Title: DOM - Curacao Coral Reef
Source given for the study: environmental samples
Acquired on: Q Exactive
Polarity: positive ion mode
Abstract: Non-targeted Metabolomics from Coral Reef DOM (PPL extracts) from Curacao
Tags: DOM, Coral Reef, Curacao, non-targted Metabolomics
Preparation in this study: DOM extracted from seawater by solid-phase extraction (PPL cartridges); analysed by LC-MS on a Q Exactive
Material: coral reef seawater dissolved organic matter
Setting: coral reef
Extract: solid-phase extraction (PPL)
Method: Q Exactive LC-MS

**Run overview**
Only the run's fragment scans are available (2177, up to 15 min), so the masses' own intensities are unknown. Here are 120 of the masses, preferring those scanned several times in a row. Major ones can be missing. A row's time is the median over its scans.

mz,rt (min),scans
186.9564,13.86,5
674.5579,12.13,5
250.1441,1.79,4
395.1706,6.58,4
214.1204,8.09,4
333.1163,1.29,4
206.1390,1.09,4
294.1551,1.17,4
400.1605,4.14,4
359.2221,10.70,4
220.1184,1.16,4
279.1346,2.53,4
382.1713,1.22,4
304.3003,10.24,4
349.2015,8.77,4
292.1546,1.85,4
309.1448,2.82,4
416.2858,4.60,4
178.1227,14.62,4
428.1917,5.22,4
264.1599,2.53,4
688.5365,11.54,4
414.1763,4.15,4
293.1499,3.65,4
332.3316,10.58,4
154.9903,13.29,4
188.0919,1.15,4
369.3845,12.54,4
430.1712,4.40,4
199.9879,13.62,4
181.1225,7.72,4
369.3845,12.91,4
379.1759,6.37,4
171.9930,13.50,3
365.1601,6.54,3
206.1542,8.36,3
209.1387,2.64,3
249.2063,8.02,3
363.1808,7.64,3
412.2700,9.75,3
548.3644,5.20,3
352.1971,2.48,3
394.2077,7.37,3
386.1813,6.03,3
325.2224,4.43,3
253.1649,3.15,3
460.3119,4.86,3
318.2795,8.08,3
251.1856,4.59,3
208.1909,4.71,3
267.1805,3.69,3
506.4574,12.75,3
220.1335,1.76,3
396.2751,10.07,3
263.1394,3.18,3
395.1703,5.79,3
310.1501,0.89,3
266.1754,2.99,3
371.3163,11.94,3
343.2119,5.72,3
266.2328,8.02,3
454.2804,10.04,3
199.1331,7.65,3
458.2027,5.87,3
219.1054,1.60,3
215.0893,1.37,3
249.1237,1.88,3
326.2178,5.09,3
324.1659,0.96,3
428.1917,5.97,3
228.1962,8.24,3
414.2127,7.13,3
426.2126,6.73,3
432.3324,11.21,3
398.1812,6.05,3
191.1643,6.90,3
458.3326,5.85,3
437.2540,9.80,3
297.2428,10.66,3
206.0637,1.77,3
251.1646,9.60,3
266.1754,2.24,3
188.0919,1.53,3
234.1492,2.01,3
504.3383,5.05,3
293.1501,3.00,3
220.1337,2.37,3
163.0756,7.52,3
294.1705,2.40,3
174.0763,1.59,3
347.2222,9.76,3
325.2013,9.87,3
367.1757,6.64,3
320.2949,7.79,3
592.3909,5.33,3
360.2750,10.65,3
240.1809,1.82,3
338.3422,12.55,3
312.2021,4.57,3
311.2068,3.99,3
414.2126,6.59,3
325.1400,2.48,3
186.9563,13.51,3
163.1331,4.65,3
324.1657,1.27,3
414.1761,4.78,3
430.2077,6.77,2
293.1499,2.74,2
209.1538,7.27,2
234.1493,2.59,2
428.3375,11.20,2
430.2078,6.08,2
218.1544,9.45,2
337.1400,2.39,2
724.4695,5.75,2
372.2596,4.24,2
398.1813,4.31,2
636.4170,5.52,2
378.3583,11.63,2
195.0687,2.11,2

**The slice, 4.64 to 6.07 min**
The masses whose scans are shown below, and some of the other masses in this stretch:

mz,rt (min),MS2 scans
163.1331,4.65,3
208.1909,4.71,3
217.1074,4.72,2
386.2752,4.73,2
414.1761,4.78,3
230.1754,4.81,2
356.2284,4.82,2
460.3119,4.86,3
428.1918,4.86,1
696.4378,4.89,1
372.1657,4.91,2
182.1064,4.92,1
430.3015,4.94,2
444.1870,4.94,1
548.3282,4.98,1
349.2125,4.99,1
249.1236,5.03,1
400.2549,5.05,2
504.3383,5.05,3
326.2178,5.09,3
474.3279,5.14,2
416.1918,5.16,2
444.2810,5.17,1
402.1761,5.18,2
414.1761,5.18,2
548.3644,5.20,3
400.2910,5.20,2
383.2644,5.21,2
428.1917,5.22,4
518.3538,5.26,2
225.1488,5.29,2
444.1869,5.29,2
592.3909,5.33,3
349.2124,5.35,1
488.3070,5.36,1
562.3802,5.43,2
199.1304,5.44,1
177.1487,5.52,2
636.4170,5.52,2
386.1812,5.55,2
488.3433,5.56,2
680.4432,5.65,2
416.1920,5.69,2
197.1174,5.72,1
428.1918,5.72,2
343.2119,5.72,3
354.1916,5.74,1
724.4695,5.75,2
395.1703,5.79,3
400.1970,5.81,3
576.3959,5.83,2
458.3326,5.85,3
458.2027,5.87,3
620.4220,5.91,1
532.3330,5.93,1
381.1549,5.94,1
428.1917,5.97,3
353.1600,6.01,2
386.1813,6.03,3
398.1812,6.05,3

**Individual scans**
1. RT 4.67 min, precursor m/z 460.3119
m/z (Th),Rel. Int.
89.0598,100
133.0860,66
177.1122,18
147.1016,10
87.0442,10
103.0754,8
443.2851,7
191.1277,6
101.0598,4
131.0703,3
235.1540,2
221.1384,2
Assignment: C20H46NO10+; most likely C20H42O10 as [M+NH4]+. No structure assigned.
Possible structures for C20H42O10 [M+NH4]+ (probability):
CC(O)COC(C)COCCOCCOCCOCCOCCOCCOCCO (in silico) 9%
CC(CO)OCC(C)OCCOCCOCCOCCOCCOCCOCCO (in silico) 6%
not listed 85%
Peaks:
87.0442: C4H7O2+
89.0598: C4H9O2+
103.0754: C5H11O2+
133.0860: C6H13O3+
147.1016: C7H15O3+
177.1122: C8H17O4+
191.1277: C9H19O4+
443.2851: C20H43O10+ (loss of NH3)

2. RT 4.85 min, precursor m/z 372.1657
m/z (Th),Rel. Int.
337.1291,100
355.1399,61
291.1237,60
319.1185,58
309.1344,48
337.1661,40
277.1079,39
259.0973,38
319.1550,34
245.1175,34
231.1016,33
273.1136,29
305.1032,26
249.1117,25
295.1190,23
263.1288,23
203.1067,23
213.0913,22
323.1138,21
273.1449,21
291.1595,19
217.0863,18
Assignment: C17H26NO8+; most likely C17H22O8 as [M+NH4]+. No structure assigned.
Peaks:
203.1067: C13H15O2+ (loss of C4H11NO6)
213.0913: C14H13O2+
231.1016: C14H15O3+
245.1175: C15H17O3+
249.1117: C14H17O4+ (loss of C3H9NO4)
259.0973: C15H15O4+
263.1288: C15H19O4+ (loss of C2H7NO4)
277.1079: C15H17O5+
291.1237: C16H19O5+
319.1185: C17H19O6+ (loss of 2 H2O + NH3)
337.1291: C17H21O7+ (loss of H2O + NH3)
355.1399: C17H23O8+ (loss of NH3)

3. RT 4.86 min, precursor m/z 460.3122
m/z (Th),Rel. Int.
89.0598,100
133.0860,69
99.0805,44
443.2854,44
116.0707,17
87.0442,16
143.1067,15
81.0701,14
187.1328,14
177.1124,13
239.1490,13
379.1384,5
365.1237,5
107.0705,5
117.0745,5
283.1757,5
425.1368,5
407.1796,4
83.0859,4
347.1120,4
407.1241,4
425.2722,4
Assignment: C20H46NO10+; most likely C20H42O10 as [M+NH4]+. No structure assigned.
Peaks:
81.0701: C6H9+
83.0859: C6H11+
87.0442: C4H7O2+
89.0598: C4H9O2+
99.0805: C6H11O+
107.0705: C4H11O3+
133.0860: C6H13O3+
143.1067: C8H15O2+
177.1124: C8H17O4+
187.1328: C10H19O3+
239.1490: C10H23O6+
283.1757: C12H27O7+ (loss of C8H19NO3)
443.2854: C20H43O10+ (loss of NH3)

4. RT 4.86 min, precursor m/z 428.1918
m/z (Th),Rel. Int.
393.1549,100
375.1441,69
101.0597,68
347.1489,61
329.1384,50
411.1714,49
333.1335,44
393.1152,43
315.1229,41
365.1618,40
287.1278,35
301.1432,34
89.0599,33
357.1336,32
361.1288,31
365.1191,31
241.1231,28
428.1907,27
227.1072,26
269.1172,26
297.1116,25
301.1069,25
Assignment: C20H30NO9+; most likely C20H26O9 as [M+NH4]+. No structure assigned.
Peaks:
89.0599: C4H9O2+
101.0597: C5H9O2+
227.1072: C15H15O2+
269.1172: C17H17O3+
287.1278: C17H19O4+
297.1116: C18H17O4+
301.1069: C17H17O5+
301.1432: C18H21O4+
315.1229: C18H19O5+
329.1384: C19H21O5+
333.1335: C18H21O6+
347.1489: C19H23O6+
357.1336: C20H21O6+
361.1288: C19H21O7+
375.1441: C20H23O7+ (loss of 2 H2O + NH3)
393.1549: C20H25O8+ (loss of H2O + NH3)
428.1907: C20H30NO9+ precursor

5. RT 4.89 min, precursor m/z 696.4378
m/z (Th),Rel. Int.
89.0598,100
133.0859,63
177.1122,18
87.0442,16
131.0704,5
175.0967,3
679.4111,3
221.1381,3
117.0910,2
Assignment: Likely HO-PEG15-OH, OCCOCCOCCOCCOCCOCCOCCOCCOCCOCCOCCOCCOCCOCCOCCO (C30H62O16, [M+NH4]+).
Possible structures for C30H62O16 [M+NH4]+ (probability):
HO-PEG15-OH, OCCOCCOCCOCCOCCOCCOCCOCCOCCOCCOCCOCCOCCOCCOCCO 89%
not listed 11%
Peaks:
87.0442: C4H7O2+
89.0598: C4H9O2+ (*CCOCCO)
131.0704: C6H11O3+
133.0859: C6H13O3+ (*CCOCCOCCO)
177.1122: C8H17O4+ (*CCOCCOCCOCCO)

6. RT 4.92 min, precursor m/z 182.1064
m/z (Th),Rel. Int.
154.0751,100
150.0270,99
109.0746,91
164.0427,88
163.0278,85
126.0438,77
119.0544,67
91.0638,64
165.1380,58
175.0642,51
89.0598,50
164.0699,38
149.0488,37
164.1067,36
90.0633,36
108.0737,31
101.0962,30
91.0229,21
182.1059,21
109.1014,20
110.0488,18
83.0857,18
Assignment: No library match. No confident formula. Losses from the precursor: C2H4 to 154.0751, C4H8 to 126.0438. Low-mass fragments fit 109.1014 C8H13+, 101.0962 C6H13O+.

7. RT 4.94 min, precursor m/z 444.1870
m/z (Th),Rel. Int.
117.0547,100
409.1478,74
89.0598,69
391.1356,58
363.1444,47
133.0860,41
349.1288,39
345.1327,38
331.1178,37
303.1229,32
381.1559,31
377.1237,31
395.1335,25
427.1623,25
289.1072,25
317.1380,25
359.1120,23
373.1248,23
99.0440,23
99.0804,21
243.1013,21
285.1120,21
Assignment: C20H30NO10+; most likely C20H26O10 as [M+NH4]+. No structure assigned.
Peaks:
89.0598: C4H9O2+
99.0440: C5H7O2+
99.0804: C6H11O+
117.0547: C5H9O3+
133.0860: C6H13O3+
243.1013: C15H15O3+
285.1120: C17H17O4+
303.1229: C17H19O5+
317.1380: C18H21O5+
331.1178: C18H19O6+
345.1327: C19H21O6+
349.1288: C18H21O7+
359.1120: C19H19O7+
363.1444: C19H23O7+
377.1237: C19H21O8+
395.1335: C19H23O9+

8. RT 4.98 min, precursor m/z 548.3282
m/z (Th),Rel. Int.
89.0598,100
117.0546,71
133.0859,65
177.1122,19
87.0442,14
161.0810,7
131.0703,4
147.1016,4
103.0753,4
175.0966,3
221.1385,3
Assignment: Likely COC(=O)COCCOCCOCCOCCOCCOCCOCCOCCOCCOCCO (C23H46O13, [M+NH4]+).
Possible structures for C23H46O13 [M+NH4]+ (probability):
COC(=O)COCCOCCOCCOCCOCCOCCOCCOCCOCCOCCO 72%
O=C(O)CCOCCOCCOCCOCCOCCOCCOCCOCCOCCOCCO 4%
not listed 24%
Peaks:
87.0442: C4H7O2+
89.0598: C4H9O2+ (*CCOCCO)
117.0546: C5H9O3+
131.0703: C6H11O3+
133.0859: C6H13O3+ (*CCOCCOCCO)
147.1016: C7H15O3+
161.0810: C7H13O4+
177.1122: C8H17O4+ (*CCOCCOCCOCCO)

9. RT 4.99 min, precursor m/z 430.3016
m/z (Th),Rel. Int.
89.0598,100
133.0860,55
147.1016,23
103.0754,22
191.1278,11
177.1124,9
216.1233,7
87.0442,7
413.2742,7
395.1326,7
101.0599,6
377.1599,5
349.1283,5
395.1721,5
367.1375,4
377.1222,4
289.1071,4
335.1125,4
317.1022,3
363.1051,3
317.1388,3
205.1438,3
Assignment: C19H44NO9+; most likely C19H40O9 as [M+NH4]+. No structure assigned. Class: Organooxygen compounds.
Peaks:
87.0442: C4H7O2+
89.0598: C4H9O2+
101.0599: C5H9O2+
103.0754: C5H11O2+
133.0860: C6H13O3+
147.1016: C7H15O3+
177.1124: C8H17O4+
191.1278: C9H19O4+
216.1233: C10H18NO4+
413.2742: C19H41O9+ (loss of NH3)

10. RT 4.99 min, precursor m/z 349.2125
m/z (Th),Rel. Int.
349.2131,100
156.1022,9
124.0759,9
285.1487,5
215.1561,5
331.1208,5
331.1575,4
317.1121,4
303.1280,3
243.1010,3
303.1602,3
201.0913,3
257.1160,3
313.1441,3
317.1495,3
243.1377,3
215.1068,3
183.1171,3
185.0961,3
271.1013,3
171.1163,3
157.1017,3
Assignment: Ion formula probably C19H29N2O4+.
Peaks:
124.0759: C7H10NO+
156.1022: C8H14NO2+ (loss of C11H15NO2)
157.1017: C12H13+ (loss of C7H16N2O4)
171.1163: C13H15+ (loss of C6H14N2O4)
183.1171: C14H15+ (loss of C5H14N2O4)
185.0961: C13H13O+ (loss of C6H16N2O3)
201.0913: C13H13O2+ (loss of C6H16N2O2)
215.1068: C14H15O2+ (loss of C5H14N2O2)
243.1377: C16H19O2+ (loss of C3H10N2O2)
285.1487: C18H21O3+
303.1602: C18H23O4+ (loss of CH6N2)
349.2131: C19H29N2O4+ precursor

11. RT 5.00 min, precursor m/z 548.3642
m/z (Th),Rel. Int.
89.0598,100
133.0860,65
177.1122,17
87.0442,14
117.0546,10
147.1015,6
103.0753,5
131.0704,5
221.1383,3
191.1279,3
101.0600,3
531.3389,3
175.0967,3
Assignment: C24H54NO12+; most likely C24H50O12 as [M+NH4]+. No structure assigned. Class: Organooxygen compounds.
Peaks:
87.0442: C4H7O2+
89.0598: C4H9O2+
103.0753: C5H11O2+
117.0546: C5H9O3+
131.0704: C6H11O3+
133.0860: C6H13O3+
147.1015: C7H15O3+
177.1122: C8H17O4+

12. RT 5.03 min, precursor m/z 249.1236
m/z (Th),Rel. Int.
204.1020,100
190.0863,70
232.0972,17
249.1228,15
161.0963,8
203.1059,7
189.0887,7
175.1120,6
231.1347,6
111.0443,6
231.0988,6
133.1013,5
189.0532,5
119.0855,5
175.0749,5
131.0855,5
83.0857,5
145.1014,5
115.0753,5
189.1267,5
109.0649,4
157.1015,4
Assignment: C13H17N2O3+; most likely C13H16N2O3 as [M+H]+. No structure assigned.
Possible structures for C13H16N2O3 [M+H]+ (probability):
2-(5-methoxy-1,3-dimethyl-2-oxoindol-3-yl)acetamide, COc1ccc2c(c1)C(C)(CC(N)=O)C(=O)N2C 30%
not listed 70%
Peaks:
83.0857: C6H11+ (loss of C7H6N2O3)
109.0649: C7H9O+ (loss of C6H8N2O2)
111.0443: C6H7O2+ (loss of C7H10N2O)
115.0753: C6H11O2+ (loss of C7H6N2O)
119.0855: C9H11+ (loss of C4H6N2O3)
131.0855: C10H11+ (loss of C3H6N2O3)
133.1013: C10H13+ (loss of C3H4N2O3)
145.1014: C11H13+ (loss of C2H4N2O3)
157.1015: C12H13+ (loss of CH4N2O3)
161.0963: C11H13O+ (loss of C2H4N2O2)
175.0749: C11H11O2+ (loss of C2H6N2O)
175.1120: C12H15O+ (loss of CH2N2O2)
190.0863: C11H12NO2+ (loss of C2H5NO)
204.1020: C12H14NO2+ (loss of CH3NO)
232.0972: C13H14NO3+ (loss of NH3)
249.1228: C13H17N2O3+ precursor

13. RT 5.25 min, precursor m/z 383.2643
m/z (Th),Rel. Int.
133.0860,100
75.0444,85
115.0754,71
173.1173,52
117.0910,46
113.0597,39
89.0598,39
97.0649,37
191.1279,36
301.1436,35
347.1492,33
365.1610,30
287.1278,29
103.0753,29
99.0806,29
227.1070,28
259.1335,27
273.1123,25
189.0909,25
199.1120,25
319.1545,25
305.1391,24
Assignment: C18H39O8+; most likely C18H38O8 as [M+H]+. No structure assigned.
Peaks:
75.0444: C3H7O2+
89.0598: C4H9O2+
97.0649: C6H9O+
99.0806: C6H11O+
103.0753: C5H11O2+
113.0597: C6H9O2+
115.0754: C6H11O2+
117.0910: C6H13O2+
133.0860: C6H13O3+
173.1173: C9H17O3+
189.0909: C12H13O2+
191.1279: C9H19O4+ (loss of C9H20O4)
199.1120: C14H15O+

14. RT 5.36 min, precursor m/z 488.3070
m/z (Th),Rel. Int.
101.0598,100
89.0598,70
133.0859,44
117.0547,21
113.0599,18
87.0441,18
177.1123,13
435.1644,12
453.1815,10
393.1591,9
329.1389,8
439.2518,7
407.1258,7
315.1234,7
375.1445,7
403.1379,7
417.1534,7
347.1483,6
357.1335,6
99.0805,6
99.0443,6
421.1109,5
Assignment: C21H46NO11+; most likely C21H42O11 as [M+NH4]+. No structure assigned.
Peaks:
87.0441: C4H7O2+
89.0598: C4H9O2+
99.0443: C5H7O2+
99.0805: C6H11O+
101.0598: C5H9O2+
113.0599: C6H9O2+
117.0547: C5H9O3+
133.0859: C6H13O3+
177.1123: C8H17O4+

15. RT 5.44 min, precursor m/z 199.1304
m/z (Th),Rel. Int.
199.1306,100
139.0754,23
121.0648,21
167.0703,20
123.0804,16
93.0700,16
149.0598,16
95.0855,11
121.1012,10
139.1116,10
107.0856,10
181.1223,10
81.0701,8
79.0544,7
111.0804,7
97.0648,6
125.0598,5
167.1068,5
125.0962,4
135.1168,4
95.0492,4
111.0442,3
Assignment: Ion formula probably C9H20NaO3+. Another ion of the same compound would help confirm this.

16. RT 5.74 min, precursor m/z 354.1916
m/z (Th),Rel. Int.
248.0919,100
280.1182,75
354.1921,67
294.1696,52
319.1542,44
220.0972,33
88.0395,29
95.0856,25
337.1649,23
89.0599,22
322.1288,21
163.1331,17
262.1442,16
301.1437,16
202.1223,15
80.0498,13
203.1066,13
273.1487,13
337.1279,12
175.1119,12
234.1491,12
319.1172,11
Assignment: The ion is C18H28NO6+.
Peaks:
89.0599: C4H9O2+
95.0856: C7H11+
163.1331: C8H19O3+ (loss of C10H9NO3)
175.1119: C12H15O+ (loss of C6H13NO5)
202.1223: C13H16NO+ (loss of C5H12O5)
203.1066: C13H15O2+ (loss of C5H13NO4)
220.0972: C12H14NO3+ (loss of C6H14O3)
234.1491: C14H20NO2+ (loss of C4H8O4)
262.1442: C15H20NO3+ (loss of C3H8O3)
273.1487: C17H21O3+
280.1182: C14H18NO5+ (loss of C4H10O)
294.1696: C16H24NO4+ (loss of C2H4O2)
301.1437: C18H21O4+ (loss of 2 H2O + NH3)
319.1542: C18H23O5+ (loss of H2O + NH3)
337.1649: C18H25O6+ (loss of NH3)
354.1921: C18H28NO6+ precursor

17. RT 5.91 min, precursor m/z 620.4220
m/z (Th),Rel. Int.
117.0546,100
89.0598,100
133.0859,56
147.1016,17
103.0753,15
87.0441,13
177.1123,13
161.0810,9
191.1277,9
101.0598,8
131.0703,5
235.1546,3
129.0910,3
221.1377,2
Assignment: C28H62NO13+; most likely C28H58O13 as [M+NH4]+. No structure assigned.
Peaks:
87.0441: C4H7O2+
89.0598: C4H9O2+
101.0598: C5H9O2+
103.0753: C5H11O2+
117.0546: C5H9O3+
131.0703: C6H11O3+
133.0859: C6H13O3+
147.1016: C7H15O3+
161.0810: C7H13O4+
177.1123: C8H17O4+
191.1277: C9H19O4+

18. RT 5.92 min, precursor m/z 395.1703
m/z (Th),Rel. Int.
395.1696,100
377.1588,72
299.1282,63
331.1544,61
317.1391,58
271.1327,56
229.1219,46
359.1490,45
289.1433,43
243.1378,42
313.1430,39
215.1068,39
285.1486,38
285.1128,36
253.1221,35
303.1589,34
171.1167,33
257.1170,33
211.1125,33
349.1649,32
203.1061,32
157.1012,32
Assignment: The ion is C20H27O8+.
Peaks:
157.1012: C12H13+
171.1167: C13H15+
203.1061: C13H15O2+ (loss of C7H12O6)
211.1125: C15H15O+ (loss of C5H12O7)
215.1068: C14H15O2+ (loss of C6H12O6)
229.1219: C15H17O2+ (loss of C5H10O6)
243.1378: C16H19O2+ (loss of C4H8O6)
253.1221: C17H17O2+
257.1170: C16H17O3+ (loss of C4H10O5)
271.1327: C17H19O3+ (loss of C3H8O5)
285.1128: C17H17O4+
285.1486: C18H21O3+ (loss of C2H6O5)
289.1433: C17H21O4+ (loss of C3H6O4)
299.1282: C18H19O4+
303.1589: C18H23O4+ (loss of C2H4O4)
313.1430: C19H21O4+
317.1391: C18H21O5+ (loss of C2H6O3)
331.1544: C19H23O5+ (loss of CH2O2 + H2O)
349.1649: C19H25O6+ (loss of CH2O2)
359.1490: C20H23O6+ (loss of 2 H2O)
377.1588: C20H25O7+ (loss of H2O)
395.1696: C20H27O8+ precursor

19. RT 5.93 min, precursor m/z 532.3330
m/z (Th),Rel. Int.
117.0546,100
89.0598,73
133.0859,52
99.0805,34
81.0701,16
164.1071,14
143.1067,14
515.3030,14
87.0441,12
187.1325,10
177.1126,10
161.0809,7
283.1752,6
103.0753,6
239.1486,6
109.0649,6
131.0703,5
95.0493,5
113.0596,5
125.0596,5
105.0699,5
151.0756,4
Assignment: C23H50NO12+; most likely C23H46O12 as [M+NH4]+. No structure assigned.
Peaks:
81.0701: C6H9+
87.0441: C4H7O2+
89.0598: C4H9O2+
95.0493: C6H7O+
99.0805: C6H11O+
103.0753: C5H11O2+
105.0699: C8H9+
109.0649: C7H9O+
113.0596: C6H9O2+
117.0546: C5H9O3+
125.0596: C7H9O2+
131.0703: C6H11O3+
133.0859: C6H13O3+
143.1067: C8H15O2+
151.0756: C9H11O2+
161.0809: C7H13O4+
164.1071: C10H14NO+
177.1126: C8H17O4+
187.1325: C10H19O3+
239.1486: C10H23O6+
283.1752: C12H27O7+

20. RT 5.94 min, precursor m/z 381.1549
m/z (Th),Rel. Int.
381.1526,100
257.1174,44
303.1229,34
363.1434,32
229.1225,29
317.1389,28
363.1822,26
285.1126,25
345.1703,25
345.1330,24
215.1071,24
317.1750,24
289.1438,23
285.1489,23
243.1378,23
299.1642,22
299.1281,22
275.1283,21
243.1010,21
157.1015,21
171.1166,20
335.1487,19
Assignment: C19H25O8+; most likely C19H24O8 as [M+H]+. No structure assigned.
Peaks:
157.1015: C12H13+
171.1166: C13H15+
215.1071: C14H15O2+ (loss of C5H10O6)
229.1225: C15H17O2+ (loss of C4H8O6)
243.1010: C15H15O3+ (loss of C4H10O5)
243.1378: C16H19O2+ (loss of C3H6O6)
257.1174: C16H17O3+ (loss of C3H8O5)
275.1283: C16H19O4+ (loss of C3H6O4)
285.1126: C17H17O4+
285.1489: C18H21O3+ (loss of CH4O5)
289.1438: C17H21O4+ (loss of C2H4O4)
299.1281: C18H19O4+
303.1229: C17H19O5+ (loss of C2H6O3)
317.1389: C18H21O5+ (loss of CH2O2 + H2O)
335.1487: C18H23O6+ (loss of CH2O2)
345.1330: C19H21O6+ (loss of 2 H2O)
363.1434: C19H23O7+ (loss of H2O)
381.1526: C19H25O8+ precursor

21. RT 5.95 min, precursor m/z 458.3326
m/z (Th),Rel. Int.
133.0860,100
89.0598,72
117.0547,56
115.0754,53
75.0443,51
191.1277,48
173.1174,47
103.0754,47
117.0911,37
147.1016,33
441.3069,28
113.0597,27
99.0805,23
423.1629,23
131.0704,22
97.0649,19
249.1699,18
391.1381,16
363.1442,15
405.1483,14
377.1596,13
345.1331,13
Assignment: C21H48NO9+; most likely C21H44O9 as [M+NH4]+. No structure assigned.
Peaks:
75.0443: C3H7O2+
89.0598: C4H9O2+
97.0649: C6H9O+
99.0805: C6H11O+
103.0754: C5H11O2+
113.0597: C6H9O2+
115.0754: C6H11O2+
117.0547: C5H9O3+
117.0911: C6H13O2+
131.0704: C6H11O3+
133.0860: C6H13O3+
147.1016: C7H15O3+
173.1174: C9H17O3+
191.1277: C9H19O4+
249.1699: C12H25O5+
441.3069: C21H45O9+ (loss of NH3)

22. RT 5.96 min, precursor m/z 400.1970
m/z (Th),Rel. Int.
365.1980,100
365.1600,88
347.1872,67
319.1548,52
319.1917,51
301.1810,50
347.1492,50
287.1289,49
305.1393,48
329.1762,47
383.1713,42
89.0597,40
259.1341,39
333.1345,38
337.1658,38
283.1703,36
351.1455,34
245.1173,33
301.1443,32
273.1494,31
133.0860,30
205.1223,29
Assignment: C19H30NO8+; most likely C19H26O8 as [M+NH4]+. No structure assigned.
Peaks:
89.0597: C4H9O2+
133.0860: C6H13O3+
205.1223: C13H17O2+ (loss of C6H13NO6)
273.1494: C17H21O3+
287.1289: C17H19O4+
301.1443: C18H21O4+
305.1393: C17H21O5+
319.1548: C18H23O5+
347.1492: C19H23O6+ (loss of 2 H2O + NH3)
365.1600: C19H25O7+ (loss of H2O + NH3)
383.1713: C19H27O8+ (loss of NH3)

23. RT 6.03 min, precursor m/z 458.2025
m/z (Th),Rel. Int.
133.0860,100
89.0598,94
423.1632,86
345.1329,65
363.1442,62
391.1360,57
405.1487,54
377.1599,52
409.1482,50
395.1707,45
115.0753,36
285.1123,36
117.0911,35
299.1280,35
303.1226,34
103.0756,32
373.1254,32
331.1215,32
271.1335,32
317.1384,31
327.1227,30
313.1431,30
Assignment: C21H32NO10+; most likely C21H28O10 as [M+NH4]+. No structure assigned.
Peaks:
89.0598: C4H9O2+
103.0756: C5H11O2+
115.0753: C6H11O2+
117.0911: C6H13O2+
133.0860: C6H13O3+
299.1280: C18H19O4+
313.1431: C19H21O4+
317.1384: C18H21O5+
327.1227: C19H19O5+
345.1329: C19H21O6+
363.1442: C19H23O7+
377.1599: C20H25O7+
395.1707: C20H27O8+ (loss of CH5NO2)

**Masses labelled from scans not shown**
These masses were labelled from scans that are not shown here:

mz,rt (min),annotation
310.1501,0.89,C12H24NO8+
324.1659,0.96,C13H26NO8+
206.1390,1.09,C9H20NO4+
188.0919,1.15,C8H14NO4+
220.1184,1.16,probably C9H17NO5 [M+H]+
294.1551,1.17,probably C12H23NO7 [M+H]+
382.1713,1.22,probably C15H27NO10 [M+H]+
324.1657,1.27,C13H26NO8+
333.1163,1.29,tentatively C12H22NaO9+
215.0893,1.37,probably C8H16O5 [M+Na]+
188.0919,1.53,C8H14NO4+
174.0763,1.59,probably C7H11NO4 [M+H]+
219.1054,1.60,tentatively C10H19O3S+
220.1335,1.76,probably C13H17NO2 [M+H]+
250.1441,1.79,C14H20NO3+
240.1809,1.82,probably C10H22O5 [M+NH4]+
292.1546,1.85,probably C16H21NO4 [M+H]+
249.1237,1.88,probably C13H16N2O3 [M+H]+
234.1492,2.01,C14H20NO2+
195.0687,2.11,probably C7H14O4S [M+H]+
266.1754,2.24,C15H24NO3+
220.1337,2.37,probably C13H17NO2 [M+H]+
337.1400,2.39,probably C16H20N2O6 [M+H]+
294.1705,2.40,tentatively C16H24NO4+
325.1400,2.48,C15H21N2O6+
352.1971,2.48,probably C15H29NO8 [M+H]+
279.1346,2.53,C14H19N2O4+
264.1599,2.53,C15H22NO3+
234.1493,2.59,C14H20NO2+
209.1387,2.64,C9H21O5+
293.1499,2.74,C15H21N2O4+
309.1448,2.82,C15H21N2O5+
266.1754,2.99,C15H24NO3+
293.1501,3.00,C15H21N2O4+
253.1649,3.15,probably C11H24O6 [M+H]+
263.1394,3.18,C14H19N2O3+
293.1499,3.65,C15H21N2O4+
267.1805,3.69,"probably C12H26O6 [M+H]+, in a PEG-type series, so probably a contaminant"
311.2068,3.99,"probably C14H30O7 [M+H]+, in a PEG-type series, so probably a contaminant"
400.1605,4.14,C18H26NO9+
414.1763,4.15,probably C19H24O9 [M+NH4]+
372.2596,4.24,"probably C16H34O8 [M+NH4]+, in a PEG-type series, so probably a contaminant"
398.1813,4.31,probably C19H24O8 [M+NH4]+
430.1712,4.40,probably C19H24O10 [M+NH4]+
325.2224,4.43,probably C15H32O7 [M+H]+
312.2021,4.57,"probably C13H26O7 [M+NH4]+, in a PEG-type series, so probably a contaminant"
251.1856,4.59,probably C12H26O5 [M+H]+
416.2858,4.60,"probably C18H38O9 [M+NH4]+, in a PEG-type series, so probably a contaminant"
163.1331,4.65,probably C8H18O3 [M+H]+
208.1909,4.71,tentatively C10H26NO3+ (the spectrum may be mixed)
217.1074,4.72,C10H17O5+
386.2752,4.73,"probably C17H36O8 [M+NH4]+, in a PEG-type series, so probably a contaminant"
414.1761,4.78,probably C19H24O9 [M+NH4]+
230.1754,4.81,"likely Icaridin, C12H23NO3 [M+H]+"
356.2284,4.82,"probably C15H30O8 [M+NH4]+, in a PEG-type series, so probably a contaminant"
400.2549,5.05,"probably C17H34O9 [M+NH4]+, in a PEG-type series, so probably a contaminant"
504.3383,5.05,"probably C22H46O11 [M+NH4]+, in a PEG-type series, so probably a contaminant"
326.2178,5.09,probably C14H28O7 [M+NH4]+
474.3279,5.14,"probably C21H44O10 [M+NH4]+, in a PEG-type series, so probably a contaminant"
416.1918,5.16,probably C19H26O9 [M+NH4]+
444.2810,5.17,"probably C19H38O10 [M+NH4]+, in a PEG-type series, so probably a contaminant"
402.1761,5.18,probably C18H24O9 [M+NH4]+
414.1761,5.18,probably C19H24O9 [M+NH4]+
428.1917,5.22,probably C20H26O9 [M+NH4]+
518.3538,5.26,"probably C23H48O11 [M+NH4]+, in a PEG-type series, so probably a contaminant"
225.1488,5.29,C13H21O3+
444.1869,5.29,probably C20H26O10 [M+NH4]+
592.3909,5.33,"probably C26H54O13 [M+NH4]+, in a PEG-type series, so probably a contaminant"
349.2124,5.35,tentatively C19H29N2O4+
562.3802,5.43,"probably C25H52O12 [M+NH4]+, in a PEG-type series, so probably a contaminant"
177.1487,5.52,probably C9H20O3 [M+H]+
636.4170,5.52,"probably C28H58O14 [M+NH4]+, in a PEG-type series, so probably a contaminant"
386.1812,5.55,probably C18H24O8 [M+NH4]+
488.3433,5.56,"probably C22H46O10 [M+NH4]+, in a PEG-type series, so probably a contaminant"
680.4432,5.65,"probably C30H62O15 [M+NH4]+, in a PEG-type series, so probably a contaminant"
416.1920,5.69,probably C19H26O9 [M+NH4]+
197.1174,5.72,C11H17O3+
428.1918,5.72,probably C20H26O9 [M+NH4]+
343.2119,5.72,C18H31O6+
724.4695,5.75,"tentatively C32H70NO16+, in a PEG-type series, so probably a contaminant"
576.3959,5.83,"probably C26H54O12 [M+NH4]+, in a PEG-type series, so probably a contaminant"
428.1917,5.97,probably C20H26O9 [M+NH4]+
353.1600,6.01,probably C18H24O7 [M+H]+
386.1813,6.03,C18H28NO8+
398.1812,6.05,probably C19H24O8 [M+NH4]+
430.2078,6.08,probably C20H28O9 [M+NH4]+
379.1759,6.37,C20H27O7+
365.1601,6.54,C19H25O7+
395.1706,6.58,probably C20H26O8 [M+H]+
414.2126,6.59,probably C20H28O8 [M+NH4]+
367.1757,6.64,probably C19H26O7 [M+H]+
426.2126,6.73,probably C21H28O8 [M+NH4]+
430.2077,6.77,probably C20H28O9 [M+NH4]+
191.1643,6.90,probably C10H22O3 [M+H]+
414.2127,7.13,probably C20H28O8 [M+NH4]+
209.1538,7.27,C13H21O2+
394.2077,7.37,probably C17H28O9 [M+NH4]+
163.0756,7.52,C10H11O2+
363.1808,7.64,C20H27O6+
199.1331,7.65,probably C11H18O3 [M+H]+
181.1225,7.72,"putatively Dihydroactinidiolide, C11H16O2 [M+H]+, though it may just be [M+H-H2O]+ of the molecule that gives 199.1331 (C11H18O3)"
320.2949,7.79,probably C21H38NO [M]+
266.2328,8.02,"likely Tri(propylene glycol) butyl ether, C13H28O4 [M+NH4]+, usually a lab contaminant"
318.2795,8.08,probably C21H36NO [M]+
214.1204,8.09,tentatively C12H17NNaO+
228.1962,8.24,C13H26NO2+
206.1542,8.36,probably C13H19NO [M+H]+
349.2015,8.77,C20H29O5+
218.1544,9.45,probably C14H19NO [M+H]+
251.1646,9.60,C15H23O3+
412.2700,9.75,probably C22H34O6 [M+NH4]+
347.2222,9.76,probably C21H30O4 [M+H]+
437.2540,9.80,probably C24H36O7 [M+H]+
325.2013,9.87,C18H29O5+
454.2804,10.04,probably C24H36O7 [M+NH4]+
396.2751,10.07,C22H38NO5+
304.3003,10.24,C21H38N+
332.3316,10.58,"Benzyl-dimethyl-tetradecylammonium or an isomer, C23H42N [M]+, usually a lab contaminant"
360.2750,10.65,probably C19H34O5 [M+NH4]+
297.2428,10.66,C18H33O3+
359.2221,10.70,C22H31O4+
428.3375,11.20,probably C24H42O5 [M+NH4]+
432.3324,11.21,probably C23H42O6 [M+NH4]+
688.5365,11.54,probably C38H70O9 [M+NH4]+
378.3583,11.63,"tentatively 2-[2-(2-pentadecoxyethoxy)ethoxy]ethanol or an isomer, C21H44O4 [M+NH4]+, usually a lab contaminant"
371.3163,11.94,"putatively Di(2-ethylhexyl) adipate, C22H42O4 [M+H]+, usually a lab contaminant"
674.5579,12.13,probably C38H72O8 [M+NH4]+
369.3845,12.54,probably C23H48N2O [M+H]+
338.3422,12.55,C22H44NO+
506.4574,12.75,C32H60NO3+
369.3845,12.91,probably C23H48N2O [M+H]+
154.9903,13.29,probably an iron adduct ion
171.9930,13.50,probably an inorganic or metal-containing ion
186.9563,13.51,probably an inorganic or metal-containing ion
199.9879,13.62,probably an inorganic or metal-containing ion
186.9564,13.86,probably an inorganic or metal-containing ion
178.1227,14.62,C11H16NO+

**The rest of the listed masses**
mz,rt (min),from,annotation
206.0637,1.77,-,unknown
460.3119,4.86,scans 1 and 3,"probably C20H42O10 [M+NH4]+, in a PEG-type series, so probably a contaminant"
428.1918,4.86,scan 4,probably C20H26O9 [M+NH4]+
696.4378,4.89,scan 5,"likely HO-PEG15-OH, C30H62O16 [M+NH4]+, usually a lab contaminant"
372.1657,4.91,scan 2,probably C17H22O8 [M+NH4]+
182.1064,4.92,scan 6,unknown
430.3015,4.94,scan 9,"probably C19H40O9 [M+NH4]+, in a PEG-type series, so probably a contaminant"
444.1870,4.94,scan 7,probably C20H26O10 [M+NH4]+
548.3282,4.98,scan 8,"likely COC(=O)COCCOCCOCCOCCOCCOCCOCCOCCOCCOCCO, C23H46O13 [M+NH4]+, usually a lab contaminant"
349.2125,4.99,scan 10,tentatively C19H29N2O4+
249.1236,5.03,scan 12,probably C13H16N2O3 [M+H]+
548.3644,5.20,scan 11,"probably C24H50O12 [M+NH4]+, in a PEG-type series, so probably a contaminant"
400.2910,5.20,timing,probably [M+NH4]+ of the molecule that gives 383.2644 (C18H38O8)
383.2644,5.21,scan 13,probably C18H38O8 [M+H]+
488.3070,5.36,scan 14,"probably C21H42O11 [M+NH4]+, in a PEG-type series, so probably a contaminant"
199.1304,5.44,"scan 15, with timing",probably [M+Na]+ of the molecule that gives 177.1487 (C9H20O3)
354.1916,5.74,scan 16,C18H28NO6+
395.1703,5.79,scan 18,C20H27O8+
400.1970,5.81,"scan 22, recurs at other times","probably C19H26O8 [M+NH4]+ (perhaps background, or a peak's tail)"
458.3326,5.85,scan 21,probably C21H44O9 [M+NH4]+
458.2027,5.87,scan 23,probably C21H28O10 [M+NH4]+
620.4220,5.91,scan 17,"probably C28H58O13 [M+NH4]+, in a PEG-type series, so probably a contaminant"
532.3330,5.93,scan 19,probably C23H46O12 [M+NH4]+
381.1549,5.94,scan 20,probably C19H24O8 [M+H]+
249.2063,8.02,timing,"probably [M+H]+ of the molecule that gives 266.2328 (likely Tri(propylene glycol) butyl ether), usually a lab contaminant"

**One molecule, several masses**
- At 5.21 min, 2 masses probably come from one molecule, C18H38O8: 383.2644 [M+H]+ and 400.2910 [M+NH4]+.
- At 5.52 min, 2 masses probably come from one molecule, C9H20O3: 177.1487 [M+H]+ and 199.1304 [M+Na]+.
- At 8.02 min, 2 masses probably come from one molecule, likely Tri(propylene glycol) butyl ether (C13H28O4), usually a lab contaminant: 266.2328 [M+NH4]+ and 249.2063 [M+H]+.